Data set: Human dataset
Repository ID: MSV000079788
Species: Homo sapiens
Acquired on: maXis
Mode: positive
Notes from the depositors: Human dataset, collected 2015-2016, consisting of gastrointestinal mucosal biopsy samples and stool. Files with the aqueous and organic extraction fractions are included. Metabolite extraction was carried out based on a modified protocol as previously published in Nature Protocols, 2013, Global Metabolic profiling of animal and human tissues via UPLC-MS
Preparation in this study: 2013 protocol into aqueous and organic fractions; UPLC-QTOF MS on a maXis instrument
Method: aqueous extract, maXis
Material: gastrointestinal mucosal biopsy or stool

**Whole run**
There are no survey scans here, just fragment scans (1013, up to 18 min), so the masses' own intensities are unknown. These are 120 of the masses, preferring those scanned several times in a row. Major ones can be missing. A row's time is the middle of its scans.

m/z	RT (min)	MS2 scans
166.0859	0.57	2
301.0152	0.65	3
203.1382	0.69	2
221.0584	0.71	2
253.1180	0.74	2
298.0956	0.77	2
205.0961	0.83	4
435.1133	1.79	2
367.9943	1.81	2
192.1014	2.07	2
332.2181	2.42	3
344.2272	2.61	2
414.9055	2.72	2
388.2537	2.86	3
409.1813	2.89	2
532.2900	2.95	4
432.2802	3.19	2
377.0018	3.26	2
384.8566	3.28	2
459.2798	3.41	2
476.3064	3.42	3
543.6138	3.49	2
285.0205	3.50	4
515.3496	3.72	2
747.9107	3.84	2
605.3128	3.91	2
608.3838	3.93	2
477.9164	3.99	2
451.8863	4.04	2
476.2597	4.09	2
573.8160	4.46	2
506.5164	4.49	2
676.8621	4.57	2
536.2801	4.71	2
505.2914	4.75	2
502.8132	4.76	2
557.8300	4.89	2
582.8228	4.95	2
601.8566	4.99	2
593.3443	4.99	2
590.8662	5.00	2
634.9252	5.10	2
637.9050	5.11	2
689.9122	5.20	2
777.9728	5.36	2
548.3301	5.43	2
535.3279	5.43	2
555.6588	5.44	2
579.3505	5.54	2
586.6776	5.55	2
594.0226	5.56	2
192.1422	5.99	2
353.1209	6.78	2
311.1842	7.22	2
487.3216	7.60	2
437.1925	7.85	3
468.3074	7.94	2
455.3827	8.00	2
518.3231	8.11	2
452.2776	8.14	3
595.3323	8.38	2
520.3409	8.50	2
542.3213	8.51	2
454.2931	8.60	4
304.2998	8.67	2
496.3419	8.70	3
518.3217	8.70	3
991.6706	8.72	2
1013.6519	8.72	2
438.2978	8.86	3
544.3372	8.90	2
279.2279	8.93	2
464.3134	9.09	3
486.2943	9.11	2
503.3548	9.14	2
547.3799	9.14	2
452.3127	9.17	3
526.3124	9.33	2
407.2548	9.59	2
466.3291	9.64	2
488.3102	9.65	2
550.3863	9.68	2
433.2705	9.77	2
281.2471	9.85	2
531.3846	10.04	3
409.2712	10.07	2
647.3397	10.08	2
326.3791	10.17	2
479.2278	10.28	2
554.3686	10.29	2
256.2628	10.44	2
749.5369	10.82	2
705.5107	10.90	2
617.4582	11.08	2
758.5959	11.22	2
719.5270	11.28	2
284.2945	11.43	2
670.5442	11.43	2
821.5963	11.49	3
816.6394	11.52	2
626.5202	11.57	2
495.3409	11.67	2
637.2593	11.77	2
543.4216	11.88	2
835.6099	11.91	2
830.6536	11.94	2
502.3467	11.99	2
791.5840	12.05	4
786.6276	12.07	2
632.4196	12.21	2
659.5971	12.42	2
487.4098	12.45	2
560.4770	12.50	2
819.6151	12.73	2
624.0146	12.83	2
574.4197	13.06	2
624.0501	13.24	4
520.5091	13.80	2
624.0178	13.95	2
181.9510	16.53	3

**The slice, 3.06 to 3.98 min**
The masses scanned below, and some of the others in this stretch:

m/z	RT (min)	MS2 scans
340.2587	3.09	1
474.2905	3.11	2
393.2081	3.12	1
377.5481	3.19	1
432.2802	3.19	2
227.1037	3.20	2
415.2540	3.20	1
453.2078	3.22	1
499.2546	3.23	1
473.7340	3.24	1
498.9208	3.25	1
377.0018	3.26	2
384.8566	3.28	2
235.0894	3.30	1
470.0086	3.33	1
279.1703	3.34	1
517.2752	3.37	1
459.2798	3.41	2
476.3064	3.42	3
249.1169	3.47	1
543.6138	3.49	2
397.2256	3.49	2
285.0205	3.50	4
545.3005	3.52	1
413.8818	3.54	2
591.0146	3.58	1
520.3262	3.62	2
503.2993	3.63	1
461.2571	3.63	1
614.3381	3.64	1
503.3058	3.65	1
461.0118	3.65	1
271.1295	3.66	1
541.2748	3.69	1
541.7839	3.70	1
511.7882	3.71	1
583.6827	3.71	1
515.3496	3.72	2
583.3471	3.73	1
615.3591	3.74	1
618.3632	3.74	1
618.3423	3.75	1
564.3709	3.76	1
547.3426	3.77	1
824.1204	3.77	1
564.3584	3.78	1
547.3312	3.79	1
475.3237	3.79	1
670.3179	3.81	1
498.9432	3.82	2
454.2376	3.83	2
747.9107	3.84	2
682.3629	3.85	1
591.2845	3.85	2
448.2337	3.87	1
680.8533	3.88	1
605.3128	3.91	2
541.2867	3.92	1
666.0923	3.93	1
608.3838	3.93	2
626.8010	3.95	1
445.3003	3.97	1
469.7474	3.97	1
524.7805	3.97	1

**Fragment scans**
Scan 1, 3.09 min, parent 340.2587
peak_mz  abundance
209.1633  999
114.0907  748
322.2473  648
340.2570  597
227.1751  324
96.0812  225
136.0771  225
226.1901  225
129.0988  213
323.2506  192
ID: Ion formula probably C18H34N3O3+.
Annotated peaks: 96.0812 = C6H10N+; 114.0907 = C6H12NO+; 209.1633 = C12H21N2O+; 226.1901 = C12H24N3O+; 227.1751 = C12H23N2O2+; 322.2473 = C18H32N3O2+ (H2O lost); 340.2570 = C18H34N3O3+ (precursor)

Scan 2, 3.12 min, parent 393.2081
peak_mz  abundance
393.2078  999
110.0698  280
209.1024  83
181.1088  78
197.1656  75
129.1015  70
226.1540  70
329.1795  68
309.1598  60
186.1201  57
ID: No confident formula. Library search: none.

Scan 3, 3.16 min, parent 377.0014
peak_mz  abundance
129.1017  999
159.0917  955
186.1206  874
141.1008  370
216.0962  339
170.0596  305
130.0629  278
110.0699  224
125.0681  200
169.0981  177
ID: No confident formula. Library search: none.

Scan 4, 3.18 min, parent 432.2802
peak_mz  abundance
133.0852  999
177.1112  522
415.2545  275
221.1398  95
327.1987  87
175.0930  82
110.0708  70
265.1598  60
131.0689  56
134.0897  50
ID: Likely Nonaethylene glycol, OCCOCCOCCOCCOCCOCCOCCOCCOCCO (C18H38O10, [M+NH4]+).
Annotated peaks: 131.0689 = C6H11O3+; 133.0852 = C6H13O3+; 177.1112 = C8H17O4+; 327.1987 = C14H31O8+; 415.2545 = C18H39O10+ (NH3 lost)
Ranked candidates for C18H38O10 [M+NH4]+: Nonaethylene glycol, OCCOCCOCCOCCOCCOCCOCCOCCOCCO 0.76; not listed 0.24

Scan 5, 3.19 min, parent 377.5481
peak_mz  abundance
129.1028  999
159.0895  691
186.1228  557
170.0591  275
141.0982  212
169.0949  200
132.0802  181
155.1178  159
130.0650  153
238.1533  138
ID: Fragments with one fitting formula: 132.0802 C9H10N+, 130.0650 C9H8N+, 129.1028 C6H13N2O+. Commonly read as 130.0650 (indole methylene), though other structures fit. No confident formula. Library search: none.

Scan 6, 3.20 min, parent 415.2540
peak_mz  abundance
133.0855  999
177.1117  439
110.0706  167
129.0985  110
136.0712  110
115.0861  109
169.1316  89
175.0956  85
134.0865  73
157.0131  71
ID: Elutes with scan 4, and the two masses fit one molecule, C18H38O10, as [M+NH4]+ there and [M+H]+ here. Likely Nonaethylene glycol, OCCOCCOCCOCCOCCOCCOCCOCCOCCO (C18H38O10, [M+H]+).
Annotated peaks: 133.0855 = C6H13O3+; 157.0131 = C6H5O5+; 175.0956 = C8H15O4+; 177.1117 = C8H17O4+
Ranked candidates for C18H38O10 [M+H]+: Nonaethylene glycol, OCCOCCOCCOCCOCCOCCOCCOCCOCCO 0.81; not listed 0.19

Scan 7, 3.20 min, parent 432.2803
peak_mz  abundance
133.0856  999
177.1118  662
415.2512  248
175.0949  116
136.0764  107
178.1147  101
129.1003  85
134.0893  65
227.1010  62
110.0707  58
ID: Likely Nonaethylene glycol, OCCOCCOCCOCCOCCOCCOCCOCCOCCO (C18H38O10, [M+NH4]+).
Annotated peaks: 133.0856 = C6H13O3+; 175.0949 = C8H15O4+; 177.1118 = C8H17O4+; 415.2512 = C18H39O10+ (NH3 lost)
Ranked candidates for C18H38O10 [M+NH4]+: Nonaethylene glycol, OCCOCCOCCOCCOCCOCCOCCOCCOCCO 0.74; not listed 0.26

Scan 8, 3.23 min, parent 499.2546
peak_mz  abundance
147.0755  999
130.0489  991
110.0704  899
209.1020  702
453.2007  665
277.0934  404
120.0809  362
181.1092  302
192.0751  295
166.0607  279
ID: Fragments with one fitting formula: 147.0755 C5H11N2O3+, 120.0809 C8H10N+. Commonly read as 120.0809 (phenylalanine immonium), though other structures fit. No confident formula. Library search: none.

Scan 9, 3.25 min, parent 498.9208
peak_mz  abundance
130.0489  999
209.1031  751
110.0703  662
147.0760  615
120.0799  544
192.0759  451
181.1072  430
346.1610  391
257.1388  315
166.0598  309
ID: No confident formula. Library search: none.

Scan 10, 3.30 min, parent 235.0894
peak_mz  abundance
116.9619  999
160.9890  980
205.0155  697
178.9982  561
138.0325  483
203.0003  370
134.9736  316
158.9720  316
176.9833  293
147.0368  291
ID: Reads as iron adduct ion (FeC11H19N2+). This scan alone may not settle the call.

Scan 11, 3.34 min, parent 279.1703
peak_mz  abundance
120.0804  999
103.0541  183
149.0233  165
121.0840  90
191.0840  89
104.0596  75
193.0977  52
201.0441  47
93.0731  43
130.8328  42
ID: Likely formula C15H22N2O3 ([M+H]+, ion C15H23N2O3+).
Annotated peaks: 103.0541 = C8H7+; 120.0804 = C8H10N+; 149.0233 = C8H5O3+; 193.0977 = C10H13N2O2+ (C5H10O lost)

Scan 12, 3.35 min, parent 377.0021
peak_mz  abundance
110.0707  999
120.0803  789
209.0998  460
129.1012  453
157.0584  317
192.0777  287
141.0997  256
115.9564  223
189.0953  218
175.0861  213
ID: Fragments with one fitting formula: 120.0803 C8H10N+. Commonly read as 120.0803 (phenylalanine immonium), though other structures fit. No confident formula. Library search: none.

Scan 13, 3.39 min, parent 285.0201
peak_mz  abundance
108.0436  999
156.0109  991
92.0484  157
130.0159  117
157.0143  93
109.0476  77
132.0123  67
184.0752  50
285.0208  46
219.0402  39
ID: Likely Sulfachloropyridazine, Nc1ccc(S(=O)(=O)Nc2ccc(Cl)nn2)cc1 (C10H9ClN4O2S, [M+H]+).
Annotated peaks: 92.0484 = C6H6N+; 108.0436 = C6H6NO+; 130.0159 = C4H5ClN3+; 132.0123 = C4H6NO2S+; 156.0109 = C6H6NO2S+; 285.0208 = C10H10ClN4O2S+ (precursor)
Ranked candidates for C10H9ClN4O2S [M+H]+: Sulfachloropyridazine, Nc1ccc(S(=O)(=O)Nc2ccc(Cl)nn2)cc1 0.77; Sulfaclozine, Nc1ccc(S(=O)(=O)Nc2cncc(Cl)n2)cc1 0.04; not listed 0.19

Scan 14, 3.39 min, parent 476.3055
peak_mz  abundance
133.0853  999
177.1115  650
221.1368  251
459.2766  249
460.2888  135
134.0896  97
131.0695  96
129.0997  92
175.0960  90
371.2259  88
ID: Likely decaethylene glycol, OCCOCCOCCOCCOCCOCCOCCOCCOCCOCCO (C20H42O11, [M+NH4]+).
Annotated peaks: 131.0695 = C6H11O3+; 133.0853 = C6H13O3+; 175.0960 = C8H15O4+; 177.1115 = C8H17O4+; 221.1368 = C10H21O5+; 371.2259 = C16H35O9+; 459.2766 = C20H43O11+ (NH3 lost)
Ranked candidates for C20H42O11 [M+NH4]+: decaethylene glycol, OCCOCCOCCOCCOCCOCCOCCOCCOCCOCCO 0.71; not listed 0.29

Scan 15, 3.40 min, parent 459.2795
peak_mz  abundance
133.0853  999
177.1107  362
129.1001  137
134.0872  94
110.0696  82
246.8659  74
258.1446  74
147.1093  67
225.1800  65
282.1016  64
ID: Appears at about the same time as scan 14, and together they fit one molecule, C20H42O11, as [M+NH4]+ there and [M+H]+ here. Likely decaethylene glycol, OCCOCCOCCOCCOCCOCCOCCOCCOCCOCCO (C20H42O11, [M+H]+).
Annotated peaks: 133.0853 = C6H13O3+; 177.1107 = C8H17O4+
Ranked candidates for C20H42O11 [M+H]+: decaethylene glycol, OCCOCCOCCOCCOCCOCCOCCOCCOCCOCCO 0.82; not listed 0.18

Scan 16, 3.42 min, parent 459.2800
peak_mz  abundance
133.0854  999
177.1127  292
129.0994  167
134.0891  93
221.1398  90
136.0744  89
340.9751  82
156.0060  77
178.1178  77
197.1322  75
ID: Comes out with scan 14, and together they fit one molecule, C20H42O11, as [M+NH4]+ there and [M+H]+ here. Likely decaethylene glycol, OCCOCCOCCOCCOCCOCCOCCOCCOCCOCCO (C20H42O11, [M+H]+). Likely class: Organooxygen compounds.
Annotated peaks: 133.0854 = C6H13O3+; 177.1127 = C8H17O4+; 197.1322 = C15H17+
Ranked candidates for C20H42O11 [M+H]+: decaethylene glycol, OCCOCCOCCOCCOCCOCCOCCOCCOCCOCCO 0.80; not listed 0.20

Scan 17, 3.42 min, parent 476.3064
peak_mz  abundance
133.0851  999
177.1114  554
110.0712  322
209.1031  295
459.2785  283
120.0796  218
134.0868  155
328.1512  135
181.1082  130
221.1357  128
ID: Ion formula probably C20H46NO11+.
Annotated peaks: 133.0851 = C6H13O3+; 177.1114 = C8H17O4+; 221.1357 = C10H21O5+; 459.2785 = C20H43O11+ (NH3 lost)

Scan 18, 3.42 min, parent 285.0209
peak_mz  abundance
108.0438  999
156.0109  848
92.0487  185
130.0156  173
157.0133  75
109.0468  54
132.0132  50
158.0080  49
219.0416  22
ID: Likely Sulfachloropyridazine, Nc1ccc(S(=O)(=O)Nc2ccc(Cl)nn2)cc1 (C10H9ClN4O2S, [M+H]+). Likely class: Benzene and substituted derivatives.
Annotated peaks: 92.0487 = C6H6N+; 108.0438 = C6H6NO+; 130.0156 = C4H5ClN3+; 156.0109 = C6H6NO2S+
Ranked candidates for C10H9ClN4O2S [M+H]+: Sulfachloropyridazine, Nc1ccc(S(=O)(=O)Nc2ccc(Cl)nn2)cc1 0.78; Sulfaclozine, Nc1ccc(S(=O)(=O)Nc2cncc(Cl)n2)cc1 0.04; not listed 0.18

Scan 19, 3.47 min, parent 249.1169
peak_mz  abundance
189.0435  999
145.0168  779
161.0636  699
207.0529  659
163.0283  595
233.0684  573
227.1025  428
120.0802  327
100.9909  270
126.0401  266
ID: Fragments with one fitting formula: 120.0802 C8H10N+. Commonly read as 120.0802 (phenylalanine immonium), though other structures fit. No confident formula. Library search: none.

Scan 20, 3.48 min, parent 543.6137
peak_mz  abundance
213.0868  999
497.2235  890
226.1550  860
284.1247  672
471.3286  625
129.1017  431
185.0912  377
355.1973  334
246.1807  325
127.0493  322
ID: No confident formula. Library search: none.

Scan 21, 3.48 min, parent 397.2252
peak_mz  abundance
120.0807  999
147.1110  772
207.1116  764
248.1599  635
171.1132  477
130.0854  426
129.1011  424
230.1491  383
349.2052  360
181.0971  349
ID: Fragments with one fitting formula: 147.1110 C6H15N2O2+, 120.0807 C8H10N+. Commonly read as 120.0807 (phenylalanine immonium), though other structures fit. No confident formula. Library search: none.

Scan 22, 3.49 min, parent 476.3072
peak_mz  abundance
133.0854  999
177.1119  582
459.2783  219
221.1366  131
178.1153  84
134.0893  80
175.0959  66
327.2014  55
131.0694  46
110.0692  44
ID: Likely decaethylene glycol, OCCOCCOCCOCCOCCOCCOCCOCCOCCOCCO (C20H42O11, [M+NH4]+).
Annotated peaks: 131.0694 = C6H11O3+; 133.0854 = C6H13O3+; 175.0959 = C8H15O4+; 177.1119 = C8H17O4+; 221.1366 = C10H21O5+; 327.2014 = C14H31O8+; 459.2783 = C20H43O11+ (NH3 lost)
Ranked candidates for C20H42O11 [M+NH4]+: decaethylene glycol, OCCOCCOCCOCCOCCOCCOCCOCCOCCOCCO 0.75; not listed 0.25

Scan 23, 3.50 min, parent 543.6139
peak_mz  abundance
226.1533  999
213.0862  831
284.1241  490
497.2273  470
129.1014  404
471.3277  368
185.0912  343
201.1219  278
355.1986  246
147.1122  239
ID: No confident formula. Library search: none.

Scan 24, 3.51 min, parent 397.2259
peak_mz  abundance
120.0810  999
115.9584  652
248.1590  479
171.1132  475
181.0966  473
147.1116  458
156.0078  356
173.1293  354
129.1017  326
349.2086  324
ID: Fragments with one fitting formula: 147.1116 C6H15N2O2+, 120.0810 C8H10N+. Commonly read as 120.0810 (phenylalanine immonium), though other structures fit. No confident formula. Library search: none.

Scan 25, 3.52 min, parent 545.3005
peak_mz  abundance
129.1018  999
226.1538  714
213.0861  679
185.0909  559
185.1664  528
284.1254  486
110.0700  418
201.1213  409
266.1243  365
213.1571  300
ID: No confident formula. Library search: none.

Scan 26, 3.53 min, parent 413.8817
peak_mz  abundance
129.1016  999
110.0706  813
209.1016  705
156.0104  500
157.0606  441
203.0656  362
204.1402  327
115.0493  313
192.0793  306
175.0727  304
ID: Fragments with one fitting formula: 115.0493 C4H7N2O2+. No confident formula. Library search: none.

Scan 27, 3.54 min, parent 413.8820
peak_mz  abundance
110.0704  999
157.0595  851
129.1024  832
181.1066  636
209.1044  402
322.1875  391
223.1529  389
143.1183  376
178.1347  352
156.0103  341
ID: Fragments with one fitting formula: 143.1183 C7H15N2O+. No confident formula. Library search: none.

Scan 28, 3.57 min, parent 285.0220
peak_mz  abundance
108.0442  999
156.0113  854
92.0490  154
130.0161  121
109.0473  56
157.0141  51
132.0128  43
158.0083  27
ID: Likely Sulfachloropyridazine, Nc1ccc(S(=O)(=O)Nc2ccc(Cl)nn2)cc1 or a close isomer (C10H9ClN4O2S, [M+H]+).
Annotated peaks: 92.0490 = C6H6N+; 108.0442 = C6H6NO+; 130.0161 = C4H5ClN3+; 156.0113 = C6H6NO2S+
Ranked candidates for C10H9ClN4O2S [M+H]+: Sulfachloropyridazine, Nc1ccc(S(=O)(=O)Nc2ccc(Cl)nn2)cc1 0.40; Sulfaclozine, Nc1ccc(S(=O)(=O)Nc2cncc(Cl)n2)cc1 0.06; not listed 0.54

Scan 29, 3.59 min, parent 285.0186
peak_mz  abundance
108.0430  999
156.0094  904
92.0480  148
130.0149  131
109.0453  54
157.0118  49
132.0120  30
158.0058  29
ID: Likely Sulfachloropyridazine, Nc1ccc(S(=O)(=O)Nc2ccc(Cl)nn2)cc1 (C10H9ClN4O2S, [M+H]+).
Annotated peaks: 92.0480 = C6H6N+; 130.0149 = C4H5ClN3+
Ranked candidates for C10H9ClN4O2S [M+H]+: Sulfachloropyridazine, Nc1ccc(S(=O)(=O)Nc2ccc(Cl)nn2)cc1 0.78; Sulfaclozine, Nc1ccc(S(=O)(=O)Nc2cncc(Cl)n2)cc1 0.04; not listed 0.18

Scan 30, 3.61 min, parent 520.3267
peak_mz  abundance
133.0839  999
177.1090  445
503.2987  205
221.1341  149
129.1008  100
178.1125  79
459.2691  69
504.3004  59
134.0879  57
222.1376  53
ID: Composition C22H50NO12+; not identified further. This scan alone may not settle the call. Much of the strong signal is not assigned to this ion.

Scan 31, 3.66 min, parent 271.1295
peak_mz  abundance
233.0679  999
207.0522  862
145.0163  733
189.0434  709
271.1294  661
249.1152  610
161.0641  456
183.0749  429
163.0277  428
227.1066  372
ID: Reads as calcium adduct ion (CaC9H24N2O3Na+).

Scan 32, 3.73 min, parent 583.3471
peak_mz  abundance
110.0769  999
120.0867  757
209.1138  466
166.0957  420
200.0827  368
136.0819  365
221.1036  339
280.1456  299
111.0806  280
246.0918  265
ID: No confident formula. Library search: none.

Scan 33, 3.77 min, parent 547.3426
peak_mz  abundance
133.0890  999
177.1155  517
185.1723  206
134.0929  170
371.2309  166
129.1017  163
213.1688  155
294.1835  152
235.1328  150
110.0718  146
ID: No confident formula. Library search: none.

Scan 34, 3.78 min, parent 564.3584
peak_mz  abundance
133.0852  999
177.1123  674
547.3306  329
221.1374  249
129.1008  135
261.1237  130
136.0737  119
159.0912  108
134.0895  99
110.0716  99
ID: Likely dodecaethylene glycol, OCCOCCOCCOCCOCCOCCOCCOCCOCCOCCOCCOCCO (C24H50O13, [M+NH4]+).
Annotated peaks: 133.0852 = C6H13O3+; 177.1123 = C8H17O4+; 221.1374 = C10H21O5+; 547.3306 = C24H51O13+ (NH3 lost)
Ranked candidates for C24H50O13 [M+NH4]+: dodecaethylene glycol, OCCOCCOCCOCCOCCOCCOCCOCCOCCOCCOCCOCCO 0.81; not listed 0.19

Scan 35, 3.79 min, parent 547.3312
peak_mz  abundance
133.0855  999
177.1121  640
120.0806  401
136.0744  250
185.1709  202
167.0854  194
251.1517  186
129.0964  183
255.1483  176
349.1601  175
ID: Comes out with scan 34, and together they fit one molecule, C24H50O13, as [M+NH4]+ there and [M+H]+ here. Going by this scan only: Fragments with one fitting formula: 120.0806 C8H10N+. Commonly read as 120.0806 (phenylalanine immonium), though other structures fit. No confident formula. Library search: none.

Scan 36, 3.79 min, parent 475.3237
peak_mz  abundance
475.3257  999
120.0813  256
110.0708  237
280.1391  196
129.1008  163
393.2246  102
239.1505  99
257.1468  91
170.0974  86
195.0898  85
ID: Ion formula probably C24H44N4NaO4+. This ion alone may not settle the call.
Annotated peaks: 110.0708 = C5H8N3+; 120.0813 = C8H10N+; 129.1008 = C6H13N2O+; 475.3257 = C24H44N4NaO4+ (precursor)

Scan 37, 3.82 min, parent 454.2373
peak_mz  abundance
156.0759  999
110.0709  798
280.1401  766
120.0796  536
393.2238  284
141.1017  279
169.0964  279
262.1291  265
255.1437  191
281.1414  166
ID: Ranked ion formulas (unconfirmed): C18H36N3O10+ 0.17. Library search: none.

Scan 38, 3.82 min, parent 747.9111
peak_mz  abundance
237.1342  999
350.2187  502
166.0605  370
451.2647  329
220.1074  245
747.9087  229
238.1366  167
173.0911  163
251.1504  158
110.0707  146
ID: No confident formula. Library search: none.

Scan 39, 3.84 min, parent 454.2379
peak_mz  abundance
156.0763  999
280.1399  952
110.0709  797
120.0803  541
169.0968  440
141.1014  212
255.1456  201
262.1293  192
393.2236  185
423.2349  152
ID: Fragments with one fitting formula: 120.0803 C8H10N+. Commonly read as 120.0803 (phenylalanine immonium), though other structures fit. Ranked ion formulas (unconfirmed): C18H36N3O10+ 0.13. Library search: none.

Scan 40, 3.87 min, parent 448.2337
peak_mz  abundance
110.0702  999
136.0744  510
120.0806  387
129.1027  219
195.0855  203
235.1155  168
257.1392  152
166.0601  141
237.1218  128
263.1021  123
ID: Fragments with one fitting formula: 129.1027 C6H13N2O+, 120.0806 C8H10N+. Commonly read as 120.0806 (phenylalanine immonium), though other structures fit. No confident formula. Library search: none.

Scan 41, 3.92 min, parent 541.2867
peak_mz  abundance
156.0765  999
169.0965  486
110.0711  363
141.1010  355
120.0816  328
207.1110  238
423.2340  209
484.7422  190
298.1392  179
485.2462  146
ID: Fragments with one fitting formula: 120.0816 C8H10N+. Commonly read as 120.0816 (phenylalanine immonium), though other structures fit. No confident formula. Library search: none.

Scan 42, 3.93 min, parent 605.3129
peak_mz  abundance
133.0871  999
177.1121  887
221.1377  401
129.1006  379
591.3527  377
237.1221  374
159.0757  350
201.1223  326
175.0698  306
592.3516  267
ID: No confident formula. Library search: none.

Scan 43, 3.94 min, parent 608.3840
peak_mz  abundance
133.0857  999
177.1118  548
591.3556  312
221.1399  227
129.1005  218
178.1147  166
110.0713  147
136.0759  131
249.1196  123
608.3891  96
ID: Composition C26H58NO14+; not identified further. Likely class: Organooxygen compounds.
Annotated peaks: 133.0857 = C6H13O3+; 177.1118 = C8H17O4+; 591.3556 = C26H55O14+ (NH3 lost); 608.3891 = C26H58NO14+ (precursor)

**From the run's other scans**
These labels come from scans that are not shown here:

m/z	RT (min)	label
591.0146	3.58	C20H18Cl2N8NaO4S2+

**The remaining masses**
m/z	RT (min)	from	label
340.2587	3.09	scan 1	tentatively C18H34N3O3+
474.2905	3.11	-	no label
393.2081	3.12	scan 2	no label
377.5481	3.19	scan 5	no label
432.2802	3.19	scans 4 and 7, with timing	probably [M+NH4]+ of the molecule that gives 415.2540 (likely Nonaethylene glycol), usually a lab contaminant
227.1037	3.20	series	likely a PEG-type polymer or detergent, in a series with steps of C2H4O
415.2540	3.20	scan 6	likely Nonaethylene glycol, C18H38O10 [M+H]+, usually a lab contaminant
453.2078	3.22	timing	probably [M+K]+ of the molecule that gives 415.2540 (likely Nonaethylene glycol), usually a lab contaminant
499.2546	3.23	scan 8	no label
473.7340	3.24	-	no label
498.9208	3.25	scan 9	no label
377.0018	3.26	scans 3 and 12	no label
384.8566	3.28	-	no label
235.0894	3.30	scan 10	probably an iron adduct ion
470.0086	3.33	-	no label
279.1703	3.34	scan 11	probably C15H22N2O3 [M+H]+
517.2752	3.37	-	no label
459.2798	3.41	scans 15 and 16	likely decaethylene glycol, C20H42O11 [M+H]+, usually a lab contaminant
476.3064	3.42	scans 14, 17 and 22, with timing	probably [M+NH4]+ of the molecule that gives 459.2798 (likely decaethylene glycol), usually a lab contaminant
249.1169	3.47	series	likely a PEG-type polymer or detergent, in a series with steps of C2H4O
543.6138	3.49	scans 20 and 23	no label
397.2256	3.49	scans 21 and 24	no label
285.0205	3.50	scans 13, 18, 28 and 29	likely Sulfachloropyridazine, C10H9ClN4O2S [M+H]+, often an added standard
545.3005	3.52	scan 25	no label
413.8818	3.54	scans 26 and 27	no label
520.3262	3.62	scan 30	probably C22H50NO12+ (the spectrum may be mixed)
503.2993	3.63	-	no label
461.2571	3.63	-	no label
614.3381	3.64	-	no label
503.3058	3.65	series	likely a PEG-type polymer or detergent, in a series with steps of C2H4O
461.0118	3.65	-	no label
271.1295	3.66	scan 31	probably a calcium adduct ion, in a PEG-type series, so probably a contaminant
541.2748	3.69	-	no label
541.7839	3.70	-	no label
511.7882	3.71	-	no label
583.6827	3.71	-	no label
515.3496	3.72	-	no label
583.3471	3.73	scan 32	no label
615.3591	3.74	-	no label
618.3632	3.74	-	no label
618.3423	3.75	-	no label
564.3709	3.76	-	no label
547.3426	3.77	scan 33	no label
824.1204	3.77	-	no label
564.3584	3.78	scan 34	likely dodecaethylene glycol, C24H50O13 [M+NH4]+, usually a lab contaminant
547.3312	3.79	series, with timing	probably [M+H]+ of the molecule that gives 564.3584 (likely dodecaethylene glycol), usually a lab contaminant
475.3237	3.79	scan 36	tentatively C24H44N4NaO4+
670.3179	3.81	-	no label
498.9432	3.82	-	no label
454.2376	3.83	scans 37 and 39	no label
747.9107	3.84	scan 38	no label
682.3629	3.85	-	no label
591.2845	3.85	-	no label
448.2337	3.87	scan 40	no label
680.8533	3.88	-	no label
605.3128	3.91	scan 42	no label
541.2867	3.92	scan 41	no label
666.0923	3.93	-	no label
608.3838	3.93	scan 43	C26H58NO14+
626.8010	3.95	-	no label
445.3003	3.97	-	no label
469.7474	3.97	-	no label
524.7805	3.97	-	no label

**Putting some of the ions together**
- At 3.20 min, 3 masses probably come from one molecule, likely Nonaethylene glycol (C18H38O10), usually a lab contaminant: 415.2540 [M+H]+, 432.2802 [M+NH4]+ and 453.2078 [M+K]+.
- At 3.41 min, 2 masses probably come from one molecule, likely decaethylene glycol (C20H42O11), usually a lab contaminant: 459.2798 [M+H]+ and 476.3064 [M+NH4]+.
- At 3.78 min, 2 masses probably come from one molecule, likely dodecaethylene glycol (C24H50O13), usually a lab contaminant: 564.3584 [M+NH4]+ and 547.3312 [M+H]+.